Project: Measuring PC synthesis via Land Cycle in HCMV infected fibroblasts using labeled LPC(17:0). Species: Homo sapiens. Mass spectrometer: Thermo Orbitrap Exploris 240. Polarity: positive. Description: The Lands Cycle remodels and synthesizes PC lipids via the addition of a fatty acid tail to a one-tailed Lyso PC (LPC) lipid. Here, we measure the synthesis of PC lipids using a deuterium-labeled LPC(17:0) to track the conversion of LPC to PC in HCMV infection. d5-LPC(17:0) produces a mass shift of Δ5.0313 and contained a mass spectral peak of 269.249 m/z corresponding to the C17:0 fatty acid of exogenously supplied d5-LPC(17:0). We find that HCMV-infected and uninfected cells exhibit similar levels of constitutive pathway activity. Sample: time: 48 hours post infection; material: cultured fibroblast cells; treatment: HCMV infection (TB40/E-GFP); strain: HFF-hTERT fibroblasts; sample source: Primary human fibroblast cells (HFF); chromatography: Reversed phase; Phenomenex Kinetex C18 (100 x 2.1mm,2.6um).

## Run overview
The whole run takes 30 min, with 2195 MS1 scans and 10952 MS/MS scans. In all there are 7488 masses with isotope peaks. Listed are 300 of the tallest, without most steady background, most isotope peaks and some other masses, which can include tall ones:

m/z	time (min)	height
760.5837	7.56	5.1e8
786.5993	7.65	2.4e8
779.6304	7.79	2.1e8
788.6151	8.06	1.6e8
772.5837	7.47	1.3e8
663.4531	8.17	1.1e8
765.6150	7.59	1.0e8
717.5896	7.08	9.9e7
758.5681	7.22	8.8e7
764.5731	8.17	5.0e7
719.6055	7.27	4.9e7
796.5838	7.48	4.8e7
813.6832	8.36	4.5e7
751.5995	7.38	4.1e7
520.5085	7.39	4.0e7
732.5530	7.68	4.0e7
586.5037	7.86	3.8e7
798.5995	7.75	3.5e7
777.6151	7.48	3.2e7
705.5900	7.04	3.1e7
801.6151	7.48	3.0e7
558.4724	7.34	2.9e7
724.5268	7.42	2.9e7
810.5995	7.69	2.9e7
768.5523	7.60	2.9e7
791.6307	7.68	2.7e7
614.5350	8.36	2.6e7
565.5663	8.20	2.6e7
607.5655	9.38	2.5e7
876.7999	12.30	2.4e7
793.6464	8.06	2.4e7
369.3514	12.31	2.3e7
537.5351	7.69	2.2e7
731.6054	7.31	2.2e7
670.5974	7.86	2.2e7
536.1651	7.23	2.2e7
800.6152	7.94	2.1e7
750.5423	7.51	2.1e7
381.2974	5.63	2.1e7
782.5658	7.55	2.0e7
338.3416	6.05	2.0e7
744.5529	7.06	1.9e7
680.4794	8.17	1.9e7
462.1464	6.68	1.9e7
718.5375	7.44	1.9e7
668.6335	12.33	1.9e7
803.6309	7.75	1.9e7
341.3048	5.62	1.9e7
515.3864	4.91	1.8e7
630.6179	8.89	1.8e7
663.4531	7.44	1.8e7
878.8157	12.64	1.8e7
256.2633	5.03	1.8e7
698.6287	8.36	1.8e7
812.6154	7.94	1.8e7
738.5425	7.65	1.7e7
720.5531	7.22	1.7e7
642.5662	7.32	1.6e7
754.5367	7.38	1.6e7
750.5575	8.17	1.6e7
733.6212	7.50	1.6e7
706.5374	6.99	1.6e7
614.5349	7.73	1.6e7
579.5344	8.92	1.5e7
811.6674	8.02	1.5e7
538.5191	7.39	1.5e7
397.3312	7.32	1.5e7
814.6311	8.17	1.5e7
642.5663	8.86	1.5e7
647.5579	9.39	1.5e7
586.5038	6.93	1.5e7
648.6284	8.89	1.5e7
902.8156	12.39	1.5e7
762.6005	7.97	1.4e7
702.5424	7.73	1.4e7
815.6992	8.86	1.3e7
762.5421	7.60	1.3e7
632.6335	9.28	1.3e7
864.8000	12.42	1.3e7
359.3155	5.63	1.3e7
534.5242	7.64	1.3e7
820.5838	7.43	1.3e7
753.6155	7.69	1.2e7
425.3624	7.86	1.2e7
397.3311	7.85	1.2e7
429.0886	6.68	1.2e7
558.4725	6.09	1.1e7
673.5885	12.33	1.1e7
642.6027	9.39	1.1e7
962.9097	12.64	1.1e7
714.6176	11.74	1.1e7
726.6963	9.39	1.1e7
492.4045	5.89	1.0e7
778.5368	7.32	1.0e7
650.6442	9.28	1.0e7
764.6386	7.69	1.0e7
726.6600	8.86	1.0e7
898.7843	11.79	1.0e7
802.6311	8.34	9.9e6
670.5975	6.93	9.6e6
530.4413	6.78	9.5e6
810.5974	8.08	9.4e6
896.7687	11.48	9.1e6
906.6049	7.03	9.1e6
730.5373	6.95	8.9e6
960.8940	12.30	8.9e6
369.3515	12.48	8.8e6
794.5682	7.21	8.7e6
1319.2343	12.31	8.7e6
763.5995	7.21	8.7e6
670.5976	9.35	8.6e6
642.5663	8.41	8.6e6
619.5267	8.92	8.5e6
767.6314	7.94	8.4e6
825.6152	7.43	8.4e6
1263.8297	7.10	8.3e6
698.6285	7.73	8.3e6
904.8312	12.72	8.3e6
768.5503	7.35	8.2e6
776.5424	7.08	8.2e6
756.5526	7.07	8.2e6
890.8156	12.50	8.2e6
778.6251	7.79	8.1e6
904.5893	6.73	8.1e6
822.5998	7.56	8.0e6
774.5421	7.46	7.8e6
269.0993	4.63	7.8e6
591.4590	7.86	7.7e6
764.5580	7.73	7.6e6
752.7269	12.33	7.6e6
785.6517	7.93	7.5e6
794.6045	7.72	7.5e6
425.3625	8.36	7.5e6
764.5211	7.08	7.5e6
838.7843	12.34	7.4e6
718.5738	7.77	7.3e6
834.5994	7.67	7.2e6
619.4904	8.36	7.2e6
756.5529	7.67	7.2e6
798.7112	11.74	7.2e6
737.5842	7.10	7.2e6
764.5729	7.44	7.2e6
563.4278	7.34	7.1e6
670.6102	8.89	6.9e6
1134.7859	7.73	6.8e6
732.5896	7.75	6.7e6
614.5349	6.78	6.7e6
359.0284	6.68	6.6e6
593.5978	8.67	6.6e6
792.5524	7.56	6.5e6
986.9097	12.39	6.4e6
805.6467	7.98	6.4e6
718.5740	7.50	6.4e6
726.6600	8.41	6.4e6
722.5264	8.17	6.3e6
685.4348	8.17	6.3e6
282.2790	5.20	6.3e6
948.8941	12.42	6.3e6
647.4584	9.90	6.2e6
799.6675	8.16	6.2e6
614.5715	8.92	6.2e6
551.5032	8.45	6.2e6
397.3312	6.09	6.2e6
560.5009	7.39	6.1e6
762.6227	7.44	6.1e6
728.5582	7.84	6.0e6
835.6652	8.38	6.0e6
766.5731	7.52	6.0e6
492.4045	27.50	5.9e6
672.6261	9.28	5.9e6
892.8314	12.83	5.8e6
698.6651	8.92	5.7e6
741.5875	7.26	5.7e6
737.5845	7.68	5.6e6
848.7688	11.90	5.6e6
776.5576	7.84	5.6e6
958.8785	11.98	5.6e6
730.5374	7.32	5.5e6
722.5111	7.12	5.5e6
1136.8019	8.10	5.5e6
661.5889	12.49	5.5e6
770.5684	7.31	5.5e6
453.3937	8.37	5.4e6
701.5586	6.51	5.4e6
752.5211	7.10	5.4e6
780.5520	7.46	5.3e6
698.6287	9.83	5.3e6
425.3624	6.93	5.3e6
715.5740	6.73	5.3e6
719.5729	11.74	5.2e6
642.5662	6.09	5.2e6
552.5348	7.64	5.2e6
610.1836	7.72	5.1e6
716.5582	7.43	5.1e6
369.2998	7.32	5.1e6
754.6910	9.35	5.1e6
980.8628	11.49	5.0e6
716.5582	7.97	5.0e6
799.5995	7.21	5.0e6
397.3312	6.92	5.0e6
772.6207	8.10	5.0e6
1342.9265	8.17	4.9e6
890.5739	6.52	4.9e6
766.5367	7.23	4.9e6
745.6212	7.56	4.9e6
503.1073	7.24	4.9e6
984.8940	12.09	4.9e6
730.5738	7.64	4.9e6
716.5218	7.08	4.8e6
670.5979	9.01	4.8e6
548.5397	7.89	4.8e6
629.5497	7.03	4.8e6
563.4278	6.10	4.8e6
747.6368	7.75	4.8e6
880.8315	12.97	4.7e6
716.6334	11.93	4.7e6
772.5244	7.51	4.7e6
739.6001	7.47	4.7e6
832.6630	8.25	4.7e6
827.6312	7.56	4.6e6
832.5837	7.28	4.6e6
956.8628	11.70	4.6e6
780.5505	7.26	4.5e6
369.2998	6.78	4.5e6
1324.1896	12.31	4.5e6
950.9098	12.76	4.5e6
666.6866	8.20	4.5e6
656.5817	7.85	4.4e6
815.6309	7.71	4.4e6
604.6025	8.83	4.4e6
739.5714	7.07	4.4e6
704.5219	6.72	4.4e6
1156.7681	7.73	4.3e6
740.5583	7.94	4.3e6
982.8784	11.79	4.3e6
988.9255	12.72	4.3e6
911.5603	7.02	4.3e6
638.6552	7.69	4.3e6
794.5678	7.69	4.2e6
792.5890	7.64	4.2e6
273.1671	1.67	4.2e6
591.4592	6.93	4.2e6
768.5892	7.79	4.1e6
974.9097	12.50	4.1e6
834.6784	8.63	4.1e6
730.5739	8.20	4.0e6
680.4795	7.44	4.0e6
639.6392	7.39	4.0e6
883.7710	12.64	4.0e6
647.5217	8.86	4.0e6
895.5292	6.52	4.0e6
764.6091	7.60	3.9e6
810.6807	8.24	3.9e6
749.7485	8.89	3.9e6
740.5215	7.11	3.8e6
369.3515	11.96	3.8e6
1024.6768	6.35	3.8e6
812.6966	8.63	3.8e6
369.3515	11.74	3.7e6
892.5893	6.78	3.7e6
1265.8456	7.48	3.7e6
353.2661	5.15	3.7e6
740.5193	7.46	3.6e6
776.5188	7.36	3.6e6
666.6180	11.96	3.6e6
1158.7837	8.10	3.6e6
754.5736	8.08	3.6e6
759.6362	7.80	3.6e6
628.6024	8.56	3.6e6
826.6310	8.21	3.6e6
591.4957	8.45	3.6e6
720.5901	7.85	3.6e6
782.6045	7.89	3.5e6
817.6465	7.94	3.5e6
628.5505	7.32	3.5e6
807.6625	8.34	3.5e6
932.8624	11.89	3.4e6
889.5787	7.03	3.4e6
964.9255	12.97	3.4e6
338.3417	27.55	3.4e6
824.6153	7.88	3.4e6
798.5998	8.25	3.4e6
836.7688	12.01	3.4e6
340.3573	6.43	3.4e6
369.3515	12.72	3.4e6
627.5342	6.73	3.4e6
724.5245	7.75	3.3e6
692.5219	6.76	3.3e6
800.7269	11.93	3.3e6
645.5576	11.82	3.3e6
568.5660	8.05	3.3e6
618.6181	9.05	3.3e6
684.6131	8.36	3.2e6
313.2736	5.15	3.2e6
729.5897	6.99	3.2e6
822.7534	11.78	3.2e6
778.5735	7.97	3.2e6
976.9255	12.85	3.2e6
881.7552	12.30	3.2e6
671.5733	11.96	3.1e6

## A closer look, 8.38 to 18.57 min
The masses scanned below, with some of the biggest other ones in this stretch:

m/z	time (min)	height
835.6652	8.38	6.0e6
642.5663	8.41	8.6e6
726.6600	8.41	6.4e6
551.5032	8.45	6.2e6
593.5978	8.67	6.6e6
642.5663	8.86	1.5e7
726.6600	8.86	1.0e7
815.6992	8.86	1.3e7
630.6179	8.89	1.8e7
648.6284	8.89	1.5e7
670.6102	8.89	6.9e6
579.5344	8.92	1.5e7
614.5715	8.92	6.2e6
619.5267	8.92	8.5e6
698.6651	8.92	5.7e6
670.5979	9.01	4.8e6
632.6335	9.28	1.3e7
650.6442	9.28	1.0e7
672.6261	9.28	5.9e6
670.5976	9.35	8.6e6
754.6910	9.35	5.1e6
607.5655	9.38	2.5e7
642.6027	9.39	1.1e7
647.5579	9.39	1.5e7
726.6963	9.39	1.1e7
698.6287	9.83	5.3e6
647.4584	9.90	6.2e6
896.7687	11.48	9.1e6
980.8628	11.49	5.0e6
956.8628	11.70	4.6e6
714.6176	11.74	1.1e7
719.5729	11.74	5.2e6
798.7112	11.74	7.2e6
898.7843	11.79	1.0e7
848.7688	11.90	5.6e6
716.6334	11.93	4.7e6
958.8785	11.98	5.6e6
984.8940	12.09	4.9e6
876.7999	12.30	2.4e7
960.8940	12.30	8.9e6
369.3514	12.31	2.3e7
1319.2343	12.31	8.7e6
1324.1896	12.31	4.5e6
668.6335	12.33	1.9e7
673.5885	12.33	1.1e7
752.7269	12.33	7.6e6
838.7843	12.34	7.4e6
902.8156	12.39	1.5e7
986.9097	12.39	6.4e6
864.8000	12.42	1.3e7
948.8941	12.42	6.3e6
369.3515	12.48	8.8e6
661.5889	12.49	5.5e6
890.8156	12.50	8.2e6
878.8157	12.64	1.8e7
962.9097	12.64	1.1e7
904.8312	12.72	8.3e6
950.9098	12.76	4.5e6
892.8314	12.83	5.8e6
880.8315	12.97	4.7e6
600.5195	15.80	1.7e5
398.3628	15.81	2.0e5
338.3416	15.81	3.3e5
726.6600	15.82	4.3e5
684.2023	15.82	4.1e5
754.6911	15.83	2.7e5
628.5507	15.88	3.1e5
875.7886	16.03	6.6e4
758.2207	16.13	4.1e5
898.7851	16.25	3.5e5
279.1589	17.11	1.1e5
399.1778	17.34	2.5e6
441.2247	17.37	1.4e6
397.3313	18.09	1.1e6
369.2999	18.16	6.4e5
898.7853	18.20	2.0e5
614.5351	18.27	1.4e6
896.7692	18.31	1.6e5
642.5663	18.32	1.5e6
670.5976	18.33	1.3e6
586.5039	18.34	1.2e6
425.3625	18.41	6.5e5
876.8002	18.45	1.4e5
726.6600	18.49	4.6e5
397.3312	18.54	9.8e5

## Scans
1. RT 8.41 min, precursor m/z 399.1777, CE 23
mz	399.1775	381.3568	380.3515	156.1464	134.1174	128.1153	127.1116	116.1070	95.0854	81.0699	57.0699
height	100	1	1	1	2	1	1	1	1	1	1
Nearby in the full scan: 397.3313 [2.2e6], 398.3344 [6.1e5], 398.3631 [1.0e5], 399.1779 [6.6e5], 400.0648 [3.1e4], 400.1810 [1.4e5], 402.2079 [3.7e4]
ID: Best ion formula, uncertain: C21H28NaO6+. This ion alone may not settle the call.

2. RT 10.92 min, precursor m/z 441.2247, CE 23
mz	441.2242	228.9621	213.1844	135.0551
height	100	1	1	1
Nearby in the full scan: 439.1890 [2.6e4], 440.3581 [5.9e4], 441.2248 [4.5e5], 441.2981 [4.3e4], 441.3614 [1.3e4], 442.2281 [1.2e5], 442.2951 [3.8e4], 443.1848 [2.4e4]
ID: Best ion formula, uncertain: C24H34NaO6+. This ion alone may not settle the call.

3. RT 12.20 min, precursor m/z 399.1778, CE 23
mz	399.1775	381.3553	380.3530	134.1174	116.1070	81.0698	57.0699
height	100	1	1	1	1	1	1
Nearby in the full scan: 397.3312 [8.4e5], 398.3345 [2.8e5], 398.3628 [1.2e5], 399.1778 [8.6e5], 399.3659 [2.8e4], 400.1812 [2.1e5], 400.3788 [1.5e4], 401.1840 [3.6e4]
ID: Best ion formula, uncertain: C21H28NaO6+. This ion alone may not settle the call.

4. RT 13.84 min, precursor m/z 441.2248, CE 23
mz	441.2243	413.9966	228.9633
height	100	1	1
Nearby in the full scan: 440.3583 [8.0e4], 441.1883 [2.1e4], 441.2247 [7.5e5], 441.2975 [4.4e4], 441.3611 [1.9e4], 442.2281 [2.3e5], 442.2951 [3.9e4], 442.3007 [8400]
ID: Best ion formula, uncertain: C24H34NaO6+. A better scan would help confirm this.

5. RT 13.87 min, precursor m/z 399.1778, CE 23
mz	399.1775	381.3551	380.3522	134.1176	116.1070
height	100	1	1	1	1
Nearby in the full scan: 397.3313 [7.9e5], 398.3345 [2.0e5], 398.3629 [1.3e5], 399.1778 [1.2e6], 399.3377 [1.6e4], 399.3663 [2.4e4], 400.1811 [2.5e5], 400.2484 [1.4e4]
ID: Best ion formula, uncertain: C21H28NaO6+. This ion alone may not settle the call.

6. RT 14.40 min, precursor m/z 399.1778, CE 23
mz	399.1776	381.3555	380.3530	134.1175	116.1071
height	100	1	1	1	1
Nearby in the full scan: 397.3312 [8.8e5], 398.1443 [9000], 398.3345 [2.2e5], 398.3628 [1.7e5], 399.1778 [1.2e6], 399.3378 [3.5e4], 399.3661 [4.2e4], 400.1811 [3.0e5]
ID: Best ion formula, uncertain: C21H28NaO6+. This ion alone may not settle the call.

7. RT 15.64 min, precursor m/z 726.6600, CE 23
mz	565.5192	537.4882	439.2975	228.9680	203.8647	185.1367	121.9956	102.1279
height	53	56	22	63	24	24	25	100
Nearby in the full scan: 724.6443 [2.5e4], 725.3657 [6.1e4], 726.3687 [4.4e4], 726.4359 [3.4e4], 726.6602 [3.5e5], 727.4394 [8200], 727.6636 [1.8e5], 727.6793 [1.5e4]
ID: Best ion formula, uncertain: C44H88NO6+. Likely class: Glycerolipids. A better scan would help confirm this.
Peak assignments: 565.5192 = C36H69O4+; 537.4882 = C34H65O4+

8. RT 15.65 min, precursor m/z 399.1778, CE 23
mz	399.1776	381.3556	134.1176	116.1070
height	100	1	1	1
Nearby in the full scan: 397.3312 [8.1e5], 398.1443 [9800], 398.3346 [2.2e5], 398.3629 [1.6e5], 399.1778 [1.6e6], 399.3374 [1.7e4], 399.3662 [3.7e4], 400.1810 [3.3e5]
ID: Best ion formula, uncertain: C21H28NaO6+. This ion alone may not settle the call.

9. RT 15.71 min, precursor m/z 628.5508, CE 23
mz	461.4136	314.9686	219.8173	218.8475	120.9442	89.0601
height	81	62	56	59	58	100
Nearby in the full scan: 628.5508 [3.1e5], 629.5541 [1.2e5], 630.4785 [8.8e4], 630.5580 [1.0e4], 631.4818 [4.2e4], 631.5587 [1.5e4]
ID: Best ion formula, uncertain: C37H74NO6+. Much of the strong signal is not assigned to this ion.

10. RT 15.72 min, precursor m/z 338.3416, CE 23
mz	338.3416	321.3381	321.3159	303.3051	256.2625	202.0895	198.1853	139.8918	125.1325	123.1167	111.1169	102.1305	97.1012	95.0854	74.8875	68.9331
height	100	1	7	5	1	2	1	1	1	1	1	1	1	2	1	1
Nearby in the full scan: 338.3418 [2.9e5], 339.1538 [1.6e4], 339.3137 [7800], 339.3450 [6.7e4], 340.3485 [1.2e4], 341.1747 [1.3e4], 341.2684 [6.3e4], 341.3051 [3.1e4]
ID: A weak lead: FA 22:1 amide, C22H43NO, [M+H]+.
Peak assignments: 338.3416 = precursor; 321.3159 = C22H41O+ loss of NH3; 303.3051 = C22H39+ loss of H2O + NH3; 256.2625 = C16H34NO+ loss of C6H10; 198.1853 = C12H24NO+; 125.1325 = C9H17+; 123.1167 = C9H15+; 111.1169 = C8H15+; 97.1012 = C7H13+; 95.0854 = C7H11+

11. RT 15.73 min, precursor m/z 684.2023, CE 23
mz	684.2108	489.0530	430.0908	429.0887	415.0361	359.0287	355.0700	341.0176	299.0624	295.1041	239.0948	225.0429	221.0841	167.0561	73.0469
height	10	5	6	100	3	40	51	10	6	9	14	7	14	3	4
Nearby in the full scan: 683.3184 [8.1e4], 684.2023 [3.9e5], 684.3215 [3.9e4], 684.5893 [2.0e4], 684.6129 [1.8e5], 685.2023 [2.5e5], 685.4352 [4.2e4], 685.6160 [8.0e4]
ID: Likely siloxane background ion.

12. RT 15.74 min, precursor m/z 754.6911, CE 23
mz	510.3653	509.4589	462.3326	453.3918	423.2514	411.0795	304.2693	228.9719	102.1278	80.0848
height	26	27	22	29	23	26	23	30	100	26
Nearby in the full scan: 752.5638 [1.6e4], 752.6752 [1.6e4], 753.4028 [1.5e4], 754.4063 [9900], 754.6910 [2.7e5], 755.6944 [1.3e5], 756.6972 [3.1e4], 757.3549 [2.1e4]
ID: Ion formula C46H92NO6+; adduct and structure open.

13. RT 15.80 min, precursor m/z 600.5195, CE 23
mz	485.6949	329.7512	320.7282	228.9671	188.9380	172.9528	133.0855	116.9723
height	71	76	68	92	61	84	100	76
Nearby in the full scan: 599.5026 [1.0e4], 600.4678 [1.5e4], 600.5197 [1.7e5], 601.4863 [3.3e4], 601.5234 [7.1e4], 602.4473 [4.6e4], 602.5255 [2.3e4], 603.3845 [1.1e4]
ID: Likely inorganic or metal-containing ion.

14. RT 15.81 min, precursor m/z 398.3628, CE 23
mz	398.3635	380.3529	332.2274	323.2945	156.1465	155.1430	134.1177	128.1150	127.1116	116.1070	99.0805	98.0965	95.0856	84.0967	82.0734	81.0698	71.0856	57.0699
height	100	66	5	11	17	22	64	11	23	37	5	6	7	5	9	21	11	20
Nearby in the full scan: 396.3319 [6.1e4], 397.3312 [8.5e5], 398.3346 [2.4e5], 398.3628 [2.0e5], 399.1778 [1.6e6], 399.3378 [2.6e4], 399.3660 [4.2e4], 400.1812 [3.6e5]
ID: A weak lead: FA 18:1 amide of diisopropanolamine, C24H47NO3, [M+H]+. The spectrum may be mixed.
Peak assignments: 398.3635 = precursor; 380.3529 = C24H46NO2+ loss of H2O; 323.2945 = C21H39O2+ loss of C3H9NO; 155.1430 = C10H19O+; 134.1177 = C6H16NO2+; 127.1116 = C8H15O+; 116.1070 = C6H14NO+; 99.0805 = C6H11O+; 98.0965 = C6H12N+; 95.0856 = C7H11+; 81.0698 = C6H9+; 71.0856 = C5H11+; 57.0699 = C4H9+

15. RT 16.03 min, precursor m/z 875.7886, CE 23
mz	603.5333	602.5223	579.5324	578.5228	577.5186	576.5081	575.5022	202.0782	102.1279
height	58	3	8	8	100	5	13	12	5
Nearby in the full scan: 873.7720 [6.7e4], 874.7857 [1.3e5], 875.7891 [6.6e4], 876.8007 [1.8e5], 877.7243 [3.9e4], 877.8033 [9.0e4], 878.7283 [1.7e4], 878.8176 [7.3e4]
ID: Best ion formula, uncertain: C55H104NO6+.

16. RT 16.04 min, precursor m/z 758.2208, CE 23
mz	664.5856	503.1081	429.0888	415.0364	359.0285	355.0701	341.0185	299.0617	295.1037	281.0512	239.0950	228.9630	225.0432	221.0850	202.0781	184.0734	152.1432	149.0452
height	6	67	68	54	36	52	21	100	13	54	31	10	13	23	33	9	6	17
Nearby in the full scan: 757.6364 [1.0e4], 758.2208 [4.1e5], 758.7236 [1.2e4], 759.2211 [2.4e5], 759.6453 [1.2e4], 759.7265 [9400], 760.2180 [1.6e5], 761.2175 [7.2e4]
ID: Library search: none. No formula scored well.

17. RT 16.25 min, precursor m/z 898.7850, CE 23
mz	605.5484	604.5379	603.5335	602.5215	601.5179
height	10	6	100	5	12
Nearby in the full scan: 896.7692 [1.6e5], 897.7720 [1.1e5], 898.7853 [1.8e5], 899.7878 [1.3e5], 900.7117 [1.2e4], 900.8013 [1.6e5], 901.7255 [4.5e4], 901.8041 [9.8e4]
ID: C57H104NO6+; most likely C57H100O6 as [M+NH4]+. No structure assigned. Likely class: Glycerolipids.
Peak assignments: 605.5484 = C39H73O4+; 603.5335 = C39H71O4+; 601.5179 = C39H69O4+

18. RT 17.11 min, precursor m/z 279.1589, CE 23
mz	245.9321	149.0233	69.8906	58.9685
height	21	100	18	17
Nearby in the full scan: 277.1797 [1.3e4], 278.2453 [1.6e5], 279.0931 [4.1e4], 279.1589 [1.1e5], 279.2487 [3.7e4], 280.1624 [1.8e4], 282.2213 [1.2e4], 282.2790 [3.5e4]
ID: Ion formula C16H23O4+; adduct and structure open.
Peak assignments: 149.0233 = C8H5O3+
Chance of each structure for C16H22O4 [M+H]+: Dibutyl phthalate, CCCCOC(=O)c1ccccc1C(=O)OCCCC 0.34; Diisobutyl phthalate, CC(C)COC(=O)c1ccccc1C(=O)OCC(C)C 0.06; Octyl hydrogen phthalate, CCCCCCCCOC(=O)c1ccccc1C(=O)O 0.05; MEHP, CCCCC(CC)COC(=O)c1ccccc1C(=O)O 0.03; other 0.52

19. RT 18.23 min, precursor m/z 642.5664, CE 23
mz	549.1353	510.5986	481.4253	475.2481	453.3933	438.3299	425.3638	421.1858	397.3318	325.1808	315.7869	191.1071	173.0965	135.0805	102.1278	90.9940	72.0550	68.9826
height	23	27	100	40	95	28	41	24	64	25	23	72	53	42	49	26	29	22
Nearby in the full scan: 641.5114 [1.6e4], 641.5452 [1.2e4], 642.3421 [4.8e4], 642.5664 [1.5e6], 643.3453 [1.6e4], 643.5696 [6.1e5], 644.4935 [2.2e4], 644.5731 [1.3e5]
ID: Ion formula C38H76NO6+; adduct and structure open. Likely class: Glycerolipids.
Peak assignments: 481.4253 = C30H57O4+; 453.3933 = C28H53O4+; 425.3638 = C26H49O4+; 397.3318 = C24H45O4+; 191.1071 = C12H15O2+; 173.0965 = C12H13O+; 135.0805 = C9H11O+

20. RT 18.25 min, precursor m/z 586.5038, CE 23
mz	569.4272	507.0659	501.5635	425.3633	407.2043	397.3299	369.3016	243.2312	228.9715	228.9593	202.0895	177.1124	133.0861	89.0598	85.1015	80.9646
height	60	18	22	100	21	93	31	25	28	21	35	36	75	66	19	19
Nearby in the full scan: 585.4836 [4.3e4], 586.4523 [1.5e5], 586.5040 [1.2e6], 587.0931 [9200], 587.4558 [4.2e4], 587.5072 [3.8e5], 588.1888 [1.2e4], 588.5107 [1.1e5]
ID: Best ion formula, uncertain: C34H68NO6+.
Peak assignments: 425.3633 = C26H49O4+; 397.3299 = C24H45O4+; 243.2312 = C15H31O2+; 85.1015 = C6H13+

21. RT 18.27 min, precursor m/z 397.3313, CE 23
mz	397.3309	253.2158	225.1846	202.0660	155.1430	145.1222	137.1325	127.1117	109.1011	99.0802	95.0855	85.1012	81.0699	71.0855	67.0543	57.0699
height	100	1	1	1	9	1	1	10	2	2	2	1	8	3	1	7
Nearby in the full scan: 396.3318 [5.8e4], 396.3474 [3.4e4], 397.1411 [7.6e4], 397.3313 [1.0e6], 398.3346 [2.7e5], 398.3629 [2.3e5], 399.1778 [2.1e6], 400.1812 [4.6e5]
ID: Ion formula C24H45O4+; adduct and structure open. Likely class: Fatty Acyls. May be an in-source fragment.
Peak assignments: 397.3309 = precursor; 253.2158 = C16H29O2+; 225.1846 = C14H25O2+; 155.1430 = C10H19O+; 145.1222 = C8H17O2+; 137.1325 = C10H17+; 127.1117 = C8H15O+; 109.1011 = C8H13+; 99.0802 = C6H11O+; 95.0855 = C7H11+; 85.1012 = C6H13+; 81.0699 = C6H9+; 71.0855 = C5H11+; 67.0543 = C5H7+; 57.0699 = C4H9+

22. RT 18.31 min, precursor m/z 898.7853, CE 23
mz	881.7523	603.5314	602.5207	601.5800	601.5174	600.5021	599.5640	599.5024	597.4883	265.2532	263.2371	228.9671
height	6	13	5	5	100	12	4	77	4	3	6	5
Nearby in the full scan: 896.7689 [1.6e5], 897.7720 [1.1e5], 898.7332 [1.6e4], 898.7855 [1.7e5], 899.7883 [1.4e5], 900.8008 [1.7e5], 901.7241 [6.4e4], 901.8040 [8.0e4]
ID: Level 3: TG 54:5 | C57H100O6 | [M+NH4]+.
Peak assignments: 601.5174 = C39H69O4+; 599.5024 = C39H67O4+; 263.2371 = C18H31O+

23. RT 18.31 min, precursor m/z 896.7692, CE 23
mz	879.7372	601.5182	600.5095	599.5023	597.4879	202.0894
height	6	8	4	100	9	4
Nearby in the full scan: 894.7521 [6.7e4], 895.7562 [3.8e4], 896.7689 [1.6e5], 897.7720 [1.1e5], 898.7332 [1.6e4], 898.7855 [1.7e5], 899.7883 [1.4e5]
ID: triacylglycerol; TG 54:6; C57H98O6; [M+NH4]+. Sum composition; the individual chains are not resolved.
Peak assignments: 601.5182 = C39H69O4+; 599.5023 = C39H67O4+; 597.4879 = C39H65O4+

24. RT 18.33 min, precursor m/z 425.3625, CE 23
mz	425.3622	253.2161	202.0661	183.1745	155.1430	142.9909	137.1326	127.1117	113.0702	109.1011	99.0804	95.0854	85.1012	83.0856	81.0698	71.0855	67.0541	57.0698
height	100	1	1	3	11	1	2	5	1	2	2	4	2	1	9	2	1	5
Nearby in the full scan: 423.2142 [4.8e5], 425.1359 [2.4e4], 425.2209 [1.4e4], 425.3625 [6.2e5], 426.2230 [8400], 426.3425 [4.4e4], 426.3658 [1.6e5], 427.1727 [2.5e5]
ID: Ion formula C26H49O4+; adduct and structure open. May be an in-source fragment.
Peak assignments: 425.3622 = precursor; 253.2161 = C16H29O2+; 183.1745 = C12H23O+; 155.1430 = C10H19O+; 137.1326 = C10H17+; 127.1117 = C8H15O+; 109.1011 = C8H13+; 99.0804 = C6H11O+; 95.0854 = C7H11+; 85.1012 = C6H13+; 83.0856 = C6H11+; 81.0698 = C6H9+; 71.0855 = C5H11+; 67.0541 = C5H7+; 57.0698 = C4H9+

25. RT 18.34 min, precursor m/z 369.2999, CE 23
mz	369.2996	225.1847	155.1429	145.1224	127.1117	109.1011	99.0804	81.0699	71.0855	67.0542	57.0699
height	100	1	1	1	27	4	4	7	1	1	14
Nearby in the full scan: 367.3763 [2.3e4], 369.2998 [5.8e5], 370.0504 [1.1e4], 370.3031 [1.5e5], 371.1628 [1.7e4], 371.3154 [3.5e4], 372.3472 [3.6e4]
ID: Ion formula C22H41O4+; adduct and structure open. Likely class: Fatty Acyls.
Peak assignments: 369.2996 = precursor; 225.1847 = C14H25O2+; 127.1117 = C8H15O+; 109.1011 = C8H13+; 99.0804 = C6H11O+; 81.0699 = C6H9+; 57.0699 = C4H9+

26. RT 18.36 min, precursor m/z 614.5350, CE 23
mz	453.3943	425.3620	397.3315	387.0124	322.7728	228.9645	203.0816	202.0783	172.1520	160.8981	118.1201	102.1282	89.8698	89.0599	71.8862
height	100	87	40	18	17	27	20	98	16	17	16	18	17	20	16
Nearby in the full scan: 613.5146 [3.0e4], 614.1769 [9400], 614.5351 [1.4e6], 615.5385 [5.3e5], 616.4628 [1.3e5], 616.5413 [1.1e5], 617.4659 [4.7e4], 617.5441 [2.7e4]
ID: Best ion formula, uncertain: C36H72NO6+.
Peak assignments: 453.3943 = C28H53O4+; 425.3620 = C26H49O4+; 397.3315 = C24H45O4+

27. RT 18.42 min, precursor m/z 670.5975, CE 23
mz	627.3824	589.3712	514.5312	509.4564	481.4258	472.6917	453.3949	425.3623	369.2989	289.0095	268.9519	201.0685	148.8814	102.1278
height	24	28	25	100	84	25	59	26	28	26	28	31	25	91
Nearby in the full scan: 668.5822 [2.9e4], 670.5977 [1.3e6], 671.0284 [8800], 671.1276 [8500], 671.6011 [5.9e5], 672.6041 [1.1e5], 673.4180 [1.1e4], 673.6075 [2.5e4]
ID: Ion formula C40H80NO6+; adduct and structure open. Likely class: Glycerolipids.
Peak assignments: 509.4564 = C32H61O4+; 481.4258 = C30H57O4+; 453.3949 = C28H53O4+; 425.3623 = C26H49O4+; 369.2989 = C22H41O4+

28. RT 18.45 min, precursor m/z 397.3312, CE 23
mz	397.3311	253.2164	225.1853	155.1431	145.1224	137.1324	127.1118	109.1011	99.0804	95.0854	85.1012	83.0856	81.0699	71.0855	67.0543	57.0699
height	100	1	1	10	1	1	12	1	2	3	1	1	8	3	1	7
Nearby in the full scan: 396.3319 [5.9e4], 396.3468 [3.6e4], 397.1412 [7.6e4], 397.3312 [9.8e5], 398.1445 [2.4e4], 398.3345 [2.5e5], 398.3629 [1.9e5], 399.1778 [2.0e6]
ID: Ion formula C24H45O4+; adduct and structure open. Likely class: Fatty Acyls. May be an in-source fragment.
Peak assignments: 397.3311 = precursor; 253.2164 = C16H29O2+; 225.1853 = C14H25O2+; 155.1431 = C10H19O+; 145.1224 = C8H17O2+; 137.1324 = C10H17+; 127.1118 = C8H15O+; 109.1011 = C8H13+; 99.0804 = C6H11O+; 95.0854 = C7H11+; 85.1012 = C6H13+; 83.0856 = C6H11+; 81.0699 = C6H9+; 71.0855 = C5H11+; 67.0543 = C5H7+; 57.0699 = C4H9+

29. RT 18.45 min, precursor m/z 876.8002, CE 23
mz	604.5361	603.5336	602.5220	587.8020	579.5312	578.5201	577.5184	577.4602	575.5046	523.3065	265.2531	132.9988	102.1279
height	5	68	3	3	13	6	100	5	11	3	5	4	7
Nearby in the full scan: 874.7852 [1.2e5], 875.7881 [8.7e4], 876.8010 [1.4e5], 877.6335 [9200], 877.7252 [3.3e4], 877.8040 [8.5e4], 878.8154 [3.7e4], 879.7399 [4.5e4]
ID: triacylglycerol; TG 52:2; C55H102O6; [M+NH4]+.
Peak assignments: 603.5336 = C39H71O4+; 577.5184 = C37H69O4+; 575.5046 = C37H67O4+; 265.2531 = C18H33O+; 102.1279 = C6H16N+

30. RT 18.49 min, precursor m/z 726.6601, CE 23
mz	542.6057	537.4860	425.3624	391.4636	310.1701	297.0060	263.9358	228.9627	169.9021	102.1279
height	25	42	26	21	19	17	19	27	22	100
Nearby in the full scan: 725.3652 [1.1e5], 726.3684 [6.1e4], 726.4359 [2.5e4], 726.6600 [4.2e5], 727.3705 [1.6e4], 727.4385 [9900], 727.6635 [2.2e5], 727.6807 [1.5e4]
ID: Ion formula C44H88NO6+; adduct and structure open. Likely class: Glycerolipids.
Peak assignments: 537.4860 = C34H65O4+; 425.3624 = C26H49O4+

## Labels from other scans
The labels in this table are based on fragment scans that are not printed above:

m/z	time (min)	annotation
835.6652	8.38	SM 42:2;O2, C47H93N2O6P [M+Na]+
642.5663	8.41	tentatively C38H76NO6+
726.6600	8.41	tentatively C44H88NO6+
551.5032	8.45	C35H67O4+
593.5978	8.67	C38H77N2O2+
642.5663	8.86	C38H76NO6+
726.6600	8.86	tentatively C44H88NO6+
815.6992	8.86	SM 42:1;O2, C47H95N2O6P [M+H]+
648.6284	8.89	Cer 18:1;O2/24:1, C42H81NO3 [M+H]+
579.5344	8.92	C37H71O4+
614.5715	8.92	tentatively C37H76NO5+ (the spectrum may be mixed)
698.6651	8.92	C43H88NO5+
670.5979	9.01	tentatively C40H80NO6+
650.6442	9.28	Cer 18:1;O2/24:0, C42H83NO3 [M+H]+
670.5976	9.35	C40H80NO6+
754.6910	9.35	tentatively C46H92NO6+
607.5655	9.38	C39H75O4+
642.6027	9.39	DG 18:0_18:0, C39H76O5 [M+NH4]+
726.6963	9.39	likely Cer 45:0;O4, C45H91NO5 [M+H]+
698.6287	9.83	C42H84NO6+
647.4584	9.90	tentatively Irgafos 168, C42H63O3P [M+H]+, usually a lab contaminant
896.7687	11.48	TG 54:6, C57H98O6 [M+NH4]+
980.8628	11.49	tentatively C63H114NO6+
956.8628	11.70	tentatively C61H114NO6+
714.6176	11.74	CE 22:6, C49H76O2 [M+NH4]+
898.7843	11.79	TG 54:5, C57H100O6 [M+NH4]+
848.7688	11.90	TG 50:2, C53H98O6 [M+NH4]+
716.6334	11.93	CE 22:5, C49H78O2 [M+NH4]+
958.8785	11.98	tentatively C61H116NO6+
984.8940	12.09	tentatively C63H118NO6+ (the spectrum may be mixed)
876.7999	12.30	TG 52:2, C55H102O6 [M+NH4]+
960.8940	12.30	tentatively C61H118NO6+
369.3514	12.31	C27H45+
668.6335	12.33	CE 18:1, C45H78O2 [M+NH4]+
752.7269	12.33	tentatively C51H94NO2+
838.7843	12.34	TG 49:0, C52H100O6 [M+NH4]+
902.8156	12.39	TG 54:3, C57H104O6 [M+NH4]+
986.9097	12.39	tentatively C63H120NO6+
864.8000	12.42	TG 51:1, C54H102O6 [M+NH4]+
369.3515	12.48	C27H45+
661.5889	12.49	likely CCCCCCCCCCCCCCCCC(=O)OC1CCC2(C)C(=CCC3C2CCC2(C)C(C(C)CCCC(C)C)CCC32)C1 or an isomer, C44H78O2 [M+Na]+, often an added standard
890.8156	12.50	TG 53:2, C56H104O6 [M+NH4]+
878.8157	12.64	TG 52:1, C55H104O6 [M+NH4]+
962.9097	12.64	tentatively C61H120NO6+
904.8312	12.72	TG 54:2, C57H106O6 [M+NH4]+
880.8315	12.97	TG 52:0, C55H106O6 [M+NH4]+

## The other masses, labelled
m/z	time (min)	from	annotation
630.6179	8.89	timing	probably [M+H-H2O]+ of the molecule that gives 648.6284 (Cer 18:1;O2/24:1)
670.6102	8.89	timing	probably [M+Na]+ of the molecule that gives 648.6284 (Cer 18:1;O2/24:1)
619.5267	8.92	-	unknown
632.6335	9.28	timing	probably [M+H-H2O]+ of the molecule that gives 650.6442 (Cer 18:1;O2/24:0)
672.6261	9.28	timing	probably [M+Na]+ of the molecule that gives 650.6442 (Cer 18:1;O2/24:0)
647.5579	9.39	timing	probably [M+Na]+ of the molecule that gives 642.6027 (DG 18:0_18:0)
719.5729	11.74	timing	probably [M+Na]+ of the molecule that gives 714.6176 (CE 22:6)
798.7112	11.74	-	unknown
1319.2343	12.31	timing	probably [2M+NH4]+ of the molecule that gives 668.6335 (CE 18:1)
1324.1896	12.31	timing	probably [2M+Na]+ of the molecule that gives 668.6335 (CE 18:1)
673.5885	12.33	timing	probably [M+Na]+ of the molecule that gives 668.6335 (CE 18:1)
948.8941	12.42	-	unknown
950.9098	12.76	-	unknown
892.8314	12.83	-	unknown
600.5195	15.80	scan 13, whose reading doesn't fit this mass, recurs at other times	unknown (perhaps background, or a peak's tail)
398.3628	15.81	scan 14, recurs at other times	tentatively FA 18:1 amide of diisopropanolamine, C24H47NO3 [M+H]+ (the spectrum may be mixed), usually a lab contaminant (perhaps background, or a peak's tail)
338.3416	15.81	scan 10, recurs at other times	tentatively FA 22:1 amide, C22H43NO [M+H]+, usually a lab contaminant (perhaps background, or a peak's tail)
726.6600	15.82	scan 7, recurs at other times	tentatively C44H88NO6+ (perhaps background, or a peak's tail)
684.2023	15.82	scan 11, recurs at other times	probably a siloxane background ion (perhaps background, or a peak's tail)
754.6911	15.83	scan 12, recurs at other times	probably C46H92NO6+ (perhaps background, or a peak's tail)
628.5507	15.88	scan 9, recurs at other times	tentatively C37H74NO6+ (the spectrum may be mixed) (perhaps background, or a peak's tail)
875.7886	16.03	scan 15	perhaps an isotope peak of C55H104NO6+
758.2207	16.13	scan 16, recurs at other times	unknown (perhaps background, or a peak's tail)
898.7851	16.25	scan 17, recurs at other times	probably C57H100O6 [M+NH4]+ (perhaps background, or a peak's tail)
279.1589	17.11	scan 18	C16H23O4+
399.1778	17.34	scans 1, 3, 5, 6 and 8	tentatively C21H28NaO6+
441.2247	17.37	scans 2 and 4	tentatively C24H34NaO6+
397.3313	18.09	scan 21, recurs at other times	C24H45O4+ (perhaps background, or a peak's tail)
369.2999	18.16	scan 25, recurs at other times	C22H41O4+ (perhaps background, or a peak's tail)
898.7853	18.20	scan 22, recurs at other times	TG 54:5, C57H100O6 [M+NH4]+ (perhaps background, or a peak's tail)
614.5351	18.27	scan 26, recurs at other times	tentatively C36H72NO6+ (perhaps background, or a peak's tail)
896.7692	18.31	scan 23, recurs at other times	TG 54:6, C57H98O6 [M+NH4]+ (perhaps background, or a peak's tail)
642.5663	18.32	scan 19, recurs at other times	C38H76NO6+ (perhaps background, or a peak's tail)
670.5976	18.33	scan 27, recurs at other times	C40H80NO6+ (perhaps background, or a peak's tail)
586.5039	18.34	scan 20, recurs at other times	tentatively C34H68NO6+ (perhaps background, or a peak's tail)
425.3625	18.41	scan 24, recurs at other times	C26H49O4+ (perhaps background, or a peak's tail)
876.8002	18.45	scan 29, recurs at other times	TG 52:2, C55H102O6 [M+NH4]+ (perhaps background, or a peak's tail)
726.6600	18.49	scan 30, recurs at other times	C44H88NO6+ (perhaps background, or a peak's tail)
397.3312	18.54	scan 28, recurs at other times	C24H45O4+ (perhaps background, or a peak's tail)

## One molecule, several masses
- At 8.89 min, 3 masses probably come from one molecule, Cer 18:1;O2/24:1 (C42H81NO3): 648.6284 [M+H]+, 670.6102 [M+Na]+ and 630.6179 [M+H-H2O]+.
- At 9.28 min, 3 masses probably come from one molecule, Cer 18:1;O2/24:0 (C42H83NO3): 650.6442 [M+H]+, 672.6261 [M+Na]+ and 632.6335 [M+H-H2O]+.
- At 9.39 min, 2 masses probably come from one molecule, DG 18:0_18:0 (C39H76O5): 642.6027 [M+NH4]+ and 647.5579 [M+Na]+.
- At 11.74 min, 2 masses probably come from one molecule, CE 22:6 (C49H76O2): 714.6176 [M+NH4]+ and 719.5729 [M+Na]+.
- At 12.33 min, 4 masses probably come from one molecule, CE 18:1 (C45H78O2): 668.6335 [M+NH4]+, 673.5885 [M+Na]+, 1324.1896 [2M+Na]+ and 1319.2343 [2M+NH4]+.